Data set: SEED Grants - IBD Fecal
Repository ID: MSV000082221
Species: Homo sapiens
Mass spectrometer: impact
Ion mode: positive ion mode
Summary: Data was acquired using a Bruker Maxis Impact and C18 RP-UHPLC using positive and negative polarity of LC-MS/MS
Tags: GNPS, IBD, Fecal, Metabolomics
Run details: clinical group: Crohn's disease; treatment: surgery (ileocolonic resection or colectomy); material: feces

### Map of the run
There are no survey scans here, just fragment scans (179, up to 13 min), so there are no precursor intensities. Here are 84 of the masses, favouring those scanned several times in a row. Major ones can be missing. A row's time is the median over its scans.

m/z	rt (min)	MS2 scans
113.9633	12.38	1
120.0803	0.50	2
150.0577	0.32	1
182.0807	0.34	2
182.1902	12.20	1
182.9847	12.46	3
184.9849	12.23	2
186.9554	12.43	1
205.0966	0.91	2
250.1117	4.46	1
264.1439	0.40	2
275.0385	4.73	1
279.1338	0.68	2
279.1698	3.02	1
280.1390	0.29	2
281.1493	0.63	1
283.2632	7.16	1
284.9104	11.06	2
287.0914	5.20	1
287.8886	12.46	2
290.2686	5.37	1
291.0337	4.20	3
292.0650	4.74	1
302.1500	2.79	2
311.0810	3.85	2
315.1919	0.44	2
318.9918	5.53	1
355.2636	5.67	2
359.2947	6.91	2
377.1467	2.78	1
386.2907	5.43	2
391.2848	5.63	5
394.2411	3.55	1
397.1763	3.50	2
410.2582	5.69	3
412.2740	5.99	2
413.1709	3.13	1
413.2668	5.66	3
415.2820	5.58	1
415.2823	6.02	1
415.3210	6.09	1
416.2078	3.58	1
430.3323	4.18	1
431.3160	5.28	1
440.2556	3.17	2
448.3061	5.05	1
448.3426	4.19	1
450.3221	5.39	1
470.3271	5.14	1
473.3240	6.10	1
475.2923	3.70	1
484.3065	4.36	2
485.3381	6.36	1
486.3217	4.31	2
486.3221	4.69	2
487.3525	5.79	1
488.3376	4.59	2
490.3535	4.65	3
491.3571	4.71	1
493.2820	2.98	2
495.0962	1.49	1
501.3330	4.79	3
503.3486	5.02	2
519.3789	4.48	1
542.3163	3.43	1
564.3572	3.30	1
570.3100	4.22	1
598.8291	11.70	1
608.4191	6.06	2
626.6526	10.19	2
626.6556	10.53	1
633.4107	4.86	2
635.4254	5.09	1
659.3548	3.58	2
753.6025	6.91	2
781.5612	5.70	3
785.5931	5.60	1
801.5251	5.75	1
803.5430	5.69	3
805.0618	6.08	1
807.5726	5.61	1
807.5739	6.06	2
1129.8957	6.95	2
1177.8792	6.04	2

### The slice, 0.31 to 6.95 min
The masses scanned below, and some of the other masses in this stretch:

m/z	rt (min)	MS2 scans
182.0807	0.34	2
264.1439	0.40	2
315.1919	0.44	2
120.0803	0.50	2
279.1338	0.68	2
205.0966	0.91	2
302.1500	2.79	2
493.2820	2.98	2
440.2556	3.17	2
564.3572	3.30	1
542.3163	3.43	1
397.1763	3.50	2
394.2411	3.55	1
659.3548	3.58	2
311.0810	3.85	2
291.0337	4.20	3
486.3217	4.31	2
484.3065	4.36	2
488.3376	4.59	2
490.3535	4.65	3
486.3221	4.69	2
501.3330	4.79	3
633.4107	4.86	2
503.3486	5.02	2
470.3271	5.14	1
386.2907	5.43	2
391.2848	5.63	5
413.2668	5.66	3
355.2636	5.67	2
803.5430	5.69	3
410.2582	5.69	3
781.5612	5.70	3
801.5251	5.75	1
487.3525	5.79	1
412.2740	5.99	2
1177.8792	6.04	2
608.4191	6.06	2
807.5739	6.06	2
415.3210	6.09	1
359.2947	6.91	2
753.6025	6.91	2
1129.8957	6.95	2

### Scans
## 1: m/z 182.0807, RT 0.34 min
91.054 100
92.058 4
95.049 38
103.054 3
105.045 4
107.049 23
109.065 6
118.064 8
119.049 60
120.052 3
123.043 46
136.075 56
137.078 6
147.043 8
Putatively Tyrosine (C9H11NO3, [M+H]+): NC(Cc1ccc(O)cc1)C(=O)O. (Organic acids and derivatives / Carboxylic acids and derivatives).
Fragment ions: 147.043 C9H7O2+ (H2O + NH3 lost) | 136.075 C8H10NO+ tyrosine immonium | 123.043 C7H7O2+ (C2H5NO lost) | 119.049 C8H7O+ (CH5NO2 lost) | 109.065 C7H9O+ from *Cc1ccc(O)cc1 | 107.049 C7H7O+ hydroxybenzyl | 103.054 C8H7+ (CH5NO3 lost) | 95.049 C6H7O+ from *c1ccc(O)cc1 | 91.054 C7H7+ benzyl/tropylium

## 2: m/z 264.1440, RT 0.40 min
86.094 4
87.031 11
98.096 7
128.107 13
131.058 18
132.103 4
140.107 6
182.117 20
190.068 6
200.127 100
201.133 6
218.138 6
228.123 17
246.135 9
Ion C11H22NO6+, likely [M+H]+ of C11H21NO6; structure open. Class: Carboxylic acids and derivatives.
Structure candidates for C11H21NO6 [M+H]+, most likely first: CC(C)CC(NCC(=O)C(O)C(O)CO)C(=O)O (0.19) | CC(C)CC(NCC1(O)OCC(O)C1O)C(=O)O (in silico) (0.16) | not listed (0.65)
Fragment ions: 218.138 C10H20NO4+ (CH2O2 lost) | 200.127 C10H18NO3+ (CH2O2 + H2O lost) | 182.117 C10H16NO2+ | 140.107 C8H14NO+ (C3H8O5 lost) | 128.107 C7H14NO+ (C4H8O5 lost) | 98.096 C6H12N+ (C5H10O6 lost)

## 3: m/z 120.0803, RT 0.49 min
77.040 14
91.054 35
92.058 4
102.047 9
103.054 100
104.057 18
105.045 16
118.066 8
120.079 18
The ion is C8H10N+.
Fragment ions: 103.054 C8H7+ (NH3 lost) | 91.054 C7H7+ (CH3N lost)

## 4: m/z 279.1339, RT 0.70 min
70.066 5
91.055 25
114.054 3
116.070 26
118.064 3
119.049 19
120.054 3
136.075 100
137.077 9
[M+H]+ of tyrosyl-proline (C14H18N2O4); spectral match. NC(Cc1ccc(O)cc1)C(=O)N1CCCC1C(=O)O. Class: Organic acids and derivatives > Carboxylic acids and derivatives.
Fragment ions: 136.075 C8H10NO+ tyrosine immonium | 119.049 C8H7O+ (C6H12N2O3 lost) | 118.064 C8H8N+ (C6H11NO4 lost) | 116.070 C5H10NO2+ from *N1CCCC1C(=O)O | 91.055 C7H7+ benzyl/tropylium

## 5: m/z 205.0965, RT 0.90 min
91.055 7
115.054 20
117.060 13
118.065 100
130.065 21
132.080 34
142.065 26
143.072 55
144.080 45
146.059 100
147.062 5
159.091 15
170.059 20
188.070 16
Neutral formula C11H12N2O2 ([M+H]+); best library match Tryptophan, SMILES NC(Cc1c[nH]c2ccccc12)C(=O)O. Compound class: Organoheterocyclic compounds > Indoles and derivatives.
Fragment ions: 188.070 C11H10NO2+ (NH3 lost) | 170.059 C11H8NO+ (H2O + NH3 lost) | 159.091 C10H11N2+ tryptophan immonium | 146.059 C9H8NO+ (C2H5NO lost) | 144.080 C10H10N+ (CH3NO2 lost) | 143.072 C10H9N+• | 142.065 C10H8N+ (CH5NO2 lost) | 132.080 C9H10N+ from *Cc1c[nH]c2ccccc12 | 130.065 C9H8N+ indolylmethyl (quinolinium) | 118.065 C8H8N+ from *c1c[nH]c2ccccc12 | 115.054 C9H7+ (C2H6N2O2 lost) | 91.055 C7H7+ (C4H6N2O2 lost)

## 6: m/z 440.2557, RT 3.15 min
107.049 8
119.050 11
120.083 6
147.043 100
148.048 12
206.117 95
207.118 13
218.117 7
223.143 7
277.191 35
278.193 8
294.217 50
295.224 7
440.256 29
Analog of Dicoumaroyl Spermidine (O=C(C=Cc1ccc(O)cc1)NCCCCNCCCNC(=O)C=Cc1ccc(O)cc1); mass difference +2.0157, +H2. Formula C25H33N3O4, [M+H]+. Reads as two more hydrogens (a reduced form). The formula is firmer than the structure.
Fragment ions: 440.256 precursor | 294.217 C16H28N3O2+ (C9H6O2 lost) | 277.191 C16H25N2O2+ (C9H9NO2 lost) | 223.143 C12H19N2O2+ | 206.117 C12H16NO2+ | 147.043 C9H7O2+

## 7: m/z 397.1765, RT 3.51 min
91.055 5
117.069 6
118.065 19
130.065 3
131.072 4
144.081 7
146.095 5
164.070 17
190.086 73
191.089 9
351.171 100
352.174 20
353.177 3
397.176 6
Benazeprilat, C22H24N2O5, [M+H]+, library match (level 2). SMILES O=C(O)CN1C(=O)C(NC(CCc2ccccc2)C(=O)O)CCc2ccccc21. Compound class: Carboxylic acids and derivatives.
Fragment ions: 397.176 precursor | 351.171 C21H23N2O3+ (CH2O2 lost) | 190.086 C11H12NO2+ | 164.070 C9H10NO2+ | 146.095 C10H12N+ | 144.081 C10H10N+ | 130.065 C9H8N+ | 118.065 C8H8N+ | 117.069 C9H9+ | 91.055 C7H7+ benzyl/tropylium

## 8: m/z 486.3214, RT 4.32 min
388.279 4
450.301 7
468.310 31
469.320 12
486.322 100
The ion is C29H44NO5+.
Structure candidates for C29H43NO5 [M+H]+, most likely first: CC12CCC3C(CCC4(O)CC(O)CCC34C=NC3CCCCC3)C1(O)CCC2C1=CC(=O)OC1 (0.36) | CC1CC(=O)C2CC(O)C3C(C)(CC45OC(=O)CC3(C)C4(C)CCC34CC(C)CC(CN35)O4)C2C1 (0.20) | CC1CC2CN3C4C(C(C)CC3(C1)O2)C1(C)C(=O)OC4C2(C)C3CC(C)C(O)CC3C(C)C(=O)C12 (0.04) | not listed (0.40)
Fragment ions: 486.322 precursor | 468.310 C29H42NO4+ (H2O lost) | 450.301 C29H40NO3+ (2 H2O lost)

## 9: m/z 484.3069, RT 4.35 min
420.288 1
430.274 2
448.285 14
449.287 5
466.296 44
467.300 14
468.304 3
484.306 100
Ion C29H42NO5+, likely [M+H]+ of C29H41NO5; structure open.
Structure candidates for C29H41NO5 [M+H]+, most likely first: CC1CC(=O)C2CC(=O)C3C(C)(CC45OC(=O)CC3(C)C4(C)CCC34CC(C)CC(CN35)O4)C2C1 (in silico) (0.13) | C=C1CC2C(CC(=O)C3C2(C)CC24OC(=O)CC3(C)C2(C)CCC23CC(C)CC(CN24)O3)CC1O (0.06) | not listed (0.81)
Fragment ions: 484.306 precursor | 466.296 C29H40NO4+ (H2O lost)

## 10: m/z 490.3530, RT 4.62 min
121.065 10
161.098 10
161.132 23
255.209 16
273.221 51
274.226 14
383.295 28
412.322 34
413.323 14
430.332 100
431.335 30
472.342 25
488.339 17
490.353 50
Ion C29H48NO5+, likely [M+H]+ of C29H47NO5; structure open. Class: Steroids and steroid derivatives.
Structure candidates for C29H47NO5 [M+H]+, most likely first: CC(=O)OC1CC(CO)CNC12OC1CC3C4CCC5CC(O)CCC5(C)C4CCC3(C)C1C2C (in silico) (0.15) | CC(=O)OC1CCC2(C)C(CCC3C2CCC2(C)C3CC3OC4(NCC(CO)CC4O)C(C)C32)C1 (in silico) (0.03) | not listed (0.82)
Fragment ions: 490.353 precursor | 472.342 C29H46NO4+ (H2O lost) | 430.332 C27H44NO3+ (C2H4O2 lost) | 383.295 C26H39O2+ (C3H9NO3 lost) | 273.221 C19H29O+ | 255.209 C19H27+ | 161.132 C12H17+ | 121.065 C8H9O+

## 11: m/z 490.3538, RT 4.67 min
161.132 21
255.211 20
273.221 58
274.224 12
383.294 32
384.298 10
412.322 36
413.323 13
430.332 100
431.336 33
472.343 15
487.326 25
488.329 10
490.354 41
Ion C29H48NO5+, likely [M+H]+ of C29H47NO5; structure open. Class: Steroids and steroid derivatives.
Structure candidates for C29H47NO5 [M+H]+, most likely first: CC(=O)OC1CC(CO)CNC12OC1CC3C4CCC5CC(O)CCC5(C)C4CCC3(C)C1C2C (in silico) (0.15) | CC(=O)OC1CCC2(C)C(CCC3C2CCC2(C)C3CC3OC4(NCC(CO)CC4O)C(C)C32)C1 (in silico) (0.03) | not listed (0.82)
Fragment ions: 490.354 precursor | 472.343 C29H46NO4+ (H2O lost) | 430.332 C27H44NO3+ (C2H4O2 lost) | 383.294 C26H39O2+ (C3H9NO3 lost) | 273.221 C19H29O+ | 255.211 C19H27+ | 161.132 C12H17+

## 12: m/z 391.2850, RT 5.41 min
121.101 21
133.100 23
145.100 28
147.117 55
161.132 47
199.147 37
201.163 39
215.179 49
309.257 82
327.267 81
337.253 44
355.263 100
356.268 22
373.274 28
12-Ketolithocholic acid, C24H38O4, [M+H]+, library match (level 2). SMILES CC(CCC(=O)O)C1CCC2C3CCC4CC(O)CCC4(C)C3CC(=O)C12C. (Steroids and steroid derivatives).
Fragment ions: 373.274 C24H37O3+ (H2O lost) | 355.263 C24H35O2+ (2 H2O lost) | 337.253 C24H33O+ (3 H2O lost) | 327.267 C23H35O+ (CH2O2 + H2O lost) | 309.257 C23H33+ | 215.179 C16H23+ (C8H16O4 lost) | 201.163 C15H21+ (C9H18O4 lost) | 199.147 C15H19+ (C9H20O4 lost) | 161.132 C12H17+ | 147.117 C11H15+ | 145.100 C11H13+ | 133.100 C10H13+ | 121.101 C9H13+

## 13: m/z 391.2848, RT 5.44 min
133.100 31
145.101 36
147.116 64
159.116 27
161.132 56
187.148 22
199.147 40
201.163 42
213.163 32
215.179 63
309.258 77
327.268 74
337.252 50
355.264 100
[M+H]+ of 12-Ketolithocholic acid (C24H38O4); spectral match. CC(CCC(=O)O)C1CCC2C3CCC4CC(O)CCC4(C)C3CC(=O)C12C. (Lipids and lipid-like molecules / Steroids and steroid derivatives).
Fragment ions: 355.264 C24H35O2+ (2 H2O lost) | 337.252 C24H33O+ (3 H2O lost) | 327.268 C23H35O+ (CH2O2 + H2O lost) | 309.258 C23H33+ | 215.179 C16H23+ (C8H16O4 lost) | 213.163 C16H21+ (C8H18O4 lost) | 201.163 C15H21+ (C9H18O4 lost) | 199.147 C15H19+ (C9H20O4 lost) | 187.148 C14H19+ | 161.132 C12H17+ | 159.116 C12H15+ | 147.116 C11H15+ | 145.101 C11H13+ | 133.100 C10H13+

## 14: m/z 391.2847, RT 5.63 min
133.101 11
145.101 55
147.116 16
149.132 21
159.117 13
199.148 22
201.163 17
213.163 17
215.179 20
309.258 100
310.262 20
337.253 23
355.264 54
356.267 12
C24H38O4, seen as [M+H]+. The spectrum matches 12-Ketolithocholic acid, CC(CCC(=O)O)C1CCC2C3CCC4CC(O)CCC4(C)C3CC(=O)C12C (MSI level 2). No standard was run, so an isomer is possible. Belongs to Lipids and lipid-like molecules > Steroids and steroid derivatives.
Fragment ions: 355.264 C24H35O2+ (2 H2O lost) | 337.253 C24H33O+ (3 H2O lost) | 309.258 C23H33+ | 215.179 C16H23+ (C8H16O4 lost) | 213.163 C16H21+ (C8H18O4 lost) | 201.163 C15H21+ (C9H18O4 lost) | 199.148 C15H19+ (C9H20O4 lost) | 159.117 C12H15+ | 149.132 C11H17+ | 147.116 C11H15+ | 145.101 C11H13+ | 133.101 C10H13+

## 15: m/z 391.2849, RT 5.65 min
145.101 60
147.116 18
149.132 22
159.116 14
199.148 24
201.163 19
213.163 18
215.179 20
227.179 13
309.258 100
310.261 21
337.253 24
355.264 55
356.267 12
C24H38O4, seen as [M+H]+. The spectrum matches 12-Ketolithocholic acid, C12CC(=O)C3(C)C(C(C)CCC(=O)O)CCC3C1CCC1CC(O)CCC12C (MSI level 2). Class: Lipids and lipid-like molecules > Steroids and steroid derivatives.
Fragment ions: 355.264 C24H35O2+ (2 H2O lost) | 337.253 C24H33O+ (3 H2O lost) | 309.258 C23H33+ | 227.179 C17H23+ (C7H16O4 lost) | 215.179 C16H23+ (C8H16O4 lost) | 213.163 C16H21+ (C8H18O4 lost) | 201.163 C15H21+ (C9H18O4 lost) | 199.148 C15H19+ (C9H20O4 lost) | 159.116 C12H15+ | 149.132 C11H17+ | 147.116 C11H15+ | 145.101 C11H13+

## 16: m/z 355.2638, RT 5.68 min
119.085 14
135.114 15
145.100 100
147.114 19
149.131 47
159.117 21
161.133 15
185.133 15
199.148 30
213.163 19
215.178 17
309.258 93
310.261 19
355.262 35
This mass peaks at the same time as that of scan 12, and the two masses fit one molecule, C24H38O4, as [M+H]+ there and [M+H-2H2O]+ here. That would make the ion C24H35O2+.
Fragment ions: 355.262 precursor | 309.258 C23H33+ (CH2O2 lost) | 213.163 C16H21+ (C8H14O2 lost) | 199.148 C15H19+ (C9H16O2 lost) | 159.117 C12H15+ (C12H20O2 lost) | 145.100 C11H13+ | 119.085 C9H11+

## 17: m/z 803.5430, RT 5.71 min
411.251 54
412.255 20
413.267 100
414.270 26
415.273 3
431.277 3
This mass peaks at the same time as that of scan 12, and together they fit one molecule, C24H38O4, as [M+H]+ there and [2M+Na]+ here. The ion is then C48H76NaO8+.
Fragment ions: 413.267 C26H37O4+

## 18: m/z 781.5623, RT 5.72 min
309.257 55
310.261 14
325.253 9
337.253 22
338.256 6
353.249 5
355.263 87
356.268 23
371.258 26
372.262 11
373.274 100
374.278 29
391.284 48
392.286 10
This mass peaks at the same time as that of scan 12, and the two masses fit one molecule, C24H38O4, as [M+H]+ there and [2M+H]+ here. That would make the ion C48H77O8+.
Fragment ions: 391.284 C24H39O4+ | 373.274 C24H37O3+ | 371.258 C24H35O3+ | 355.263 C24H35O2+ | 337.253 C24H33O+ | 325.253 C23H33O+ | 309.257 C23H33+

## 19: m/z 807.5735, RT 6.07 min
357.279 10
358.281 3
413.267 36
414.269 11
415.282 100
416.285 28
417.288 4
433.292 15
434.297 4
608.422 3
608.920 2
The ion is C48H80NaO8+. Class: Steroids and steroid derivatives.
Fragment ions: 357.279 C24H37O2+

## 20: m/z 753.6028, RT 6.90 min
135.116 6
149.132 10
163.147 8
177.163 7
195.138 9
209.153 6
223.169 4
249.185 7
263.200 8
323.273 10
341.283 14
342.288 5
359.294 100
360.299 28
The ion is C48H81O6+. Class: Steroids and steroid derivatives.
Fragment ions: 359.294 C24H39O2+ | 341.283 C24H37O+ | 323.273 C24H35+ | 263.200 C17H27O2+ | 249.185 C16H25O2+ | 223.169 C14H23O2+ | 209.153 C13H21O2+ | 195.138 C12H19O2+ | 177.163 C13H21+ | 163.147 C12H19+ | 149.132 C11H17+ | 135.116 C10H15+

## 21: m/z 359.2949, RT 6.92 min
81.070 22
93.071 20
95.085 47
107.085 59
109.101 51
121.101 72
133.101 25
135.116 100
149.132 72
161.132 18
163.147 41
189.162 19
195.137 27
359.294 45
The ion is C24H39O2+. Class: Steroids and steroid derivatives.
Fragment ions: 359.294 precursor | 195.137 C12H19O2+ (C12H20 lost) | 163.147 C12H19+ (C12H20O2 lost) | 161.132 C12H17+ (C12H22O2 lost) | 149.132 C11H17+ | 135.116 C10H15+ | 133.101 C10H13+ | 121.101 C9H13+ | 109.101 C8H13+ | 107.085 C8H11+ | 95.085 C7H11+ | 81.070 C6H9+

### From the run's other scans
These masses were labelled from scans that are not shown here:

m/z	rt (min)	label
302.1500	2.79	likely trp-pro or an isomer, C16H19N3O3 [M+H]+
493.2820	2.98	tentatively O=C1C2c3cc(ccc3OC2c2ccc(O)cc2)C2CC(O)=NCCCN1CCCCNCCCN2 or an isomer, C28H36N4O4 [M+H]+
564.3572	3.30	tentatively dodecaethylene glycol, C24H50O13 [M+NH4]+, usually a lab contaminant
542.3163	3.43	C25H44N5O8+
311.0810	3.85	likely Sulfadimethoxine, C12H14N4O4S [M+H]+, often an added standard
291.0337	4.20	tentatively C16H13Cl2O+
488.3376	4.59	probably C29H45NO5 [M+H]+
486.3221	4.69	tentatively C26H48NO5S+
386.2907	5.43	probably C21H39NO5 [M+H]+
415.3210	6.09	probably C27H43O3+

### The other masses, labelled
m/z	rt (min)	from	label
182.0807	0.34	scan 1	putatively Tyrosine, C9H11NO3 [M+H]+
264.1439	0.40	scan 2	probably C11H21NO6 [M+H]+
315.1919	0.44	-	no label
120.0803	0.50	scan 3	C8H10N+
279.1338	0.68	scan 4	putatively tyrosyl-proline, C14H18N2O4 [M+H]+
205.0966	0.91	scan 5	putatively Tryptophan, C11H12N2O2 [M+H]+
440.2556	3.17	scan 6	probably C25H33N3O4 [M+H]+
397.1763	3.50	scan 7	putatively Benazeprilat, C22H24N2O5 [M+H]+
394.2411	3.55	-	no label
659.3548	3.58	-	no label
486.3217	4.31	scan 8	C29H44NO5+
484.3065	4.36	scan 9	probably C29H41NO5 [M+H]+
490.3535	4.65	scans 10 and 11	probably C29H47NO5 [M+H]+
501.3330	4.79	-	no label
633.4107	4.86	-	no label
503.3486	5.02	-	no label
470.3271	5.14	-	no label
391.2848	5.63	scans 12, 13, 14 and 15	putatively 12-Ketolithocholic acid, C24H38O4 [M+H]+
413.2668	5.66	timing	probably [M+Na]+ of the molecule that gives 391.2848 (putatively 12-Ketolithocholic acid)
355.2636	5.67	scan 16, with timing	probably [M+H-2H2O]+ of the molecule that gives 391.2848 (putatively 12-Ketolithocholic acid)
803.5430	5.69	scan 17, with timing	probably [2M+Na]+ of the molecule that gives 391.2848 (putatively 12-Ketolithocholic acid)
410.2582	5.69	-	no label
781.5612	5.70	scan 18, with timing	probably [2M+H]+ of the molecule that gives 391.2848 (putatively 12-Ketolithocholic acid)
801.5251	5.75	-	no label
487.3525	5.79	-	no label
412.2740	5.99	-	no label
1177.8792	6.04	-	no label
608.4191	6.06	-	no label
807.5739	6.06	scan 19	C48H80NaO8+
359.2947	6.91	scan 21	C24H39O2+
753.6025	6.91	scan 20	C48H81O6+
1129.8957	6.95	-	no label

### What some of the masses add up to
- At 5.63 min, 5 masses probably come from one molecule, putatively 12-Ketolithocholic acid (C24H38O4): 391.2848 [M+H]+, 413.2668 [M+Na]+, 355.2636 [M+H-2H2O]+, 781.5612 [2M+H]+ and 803.5430 [2M+Na]+.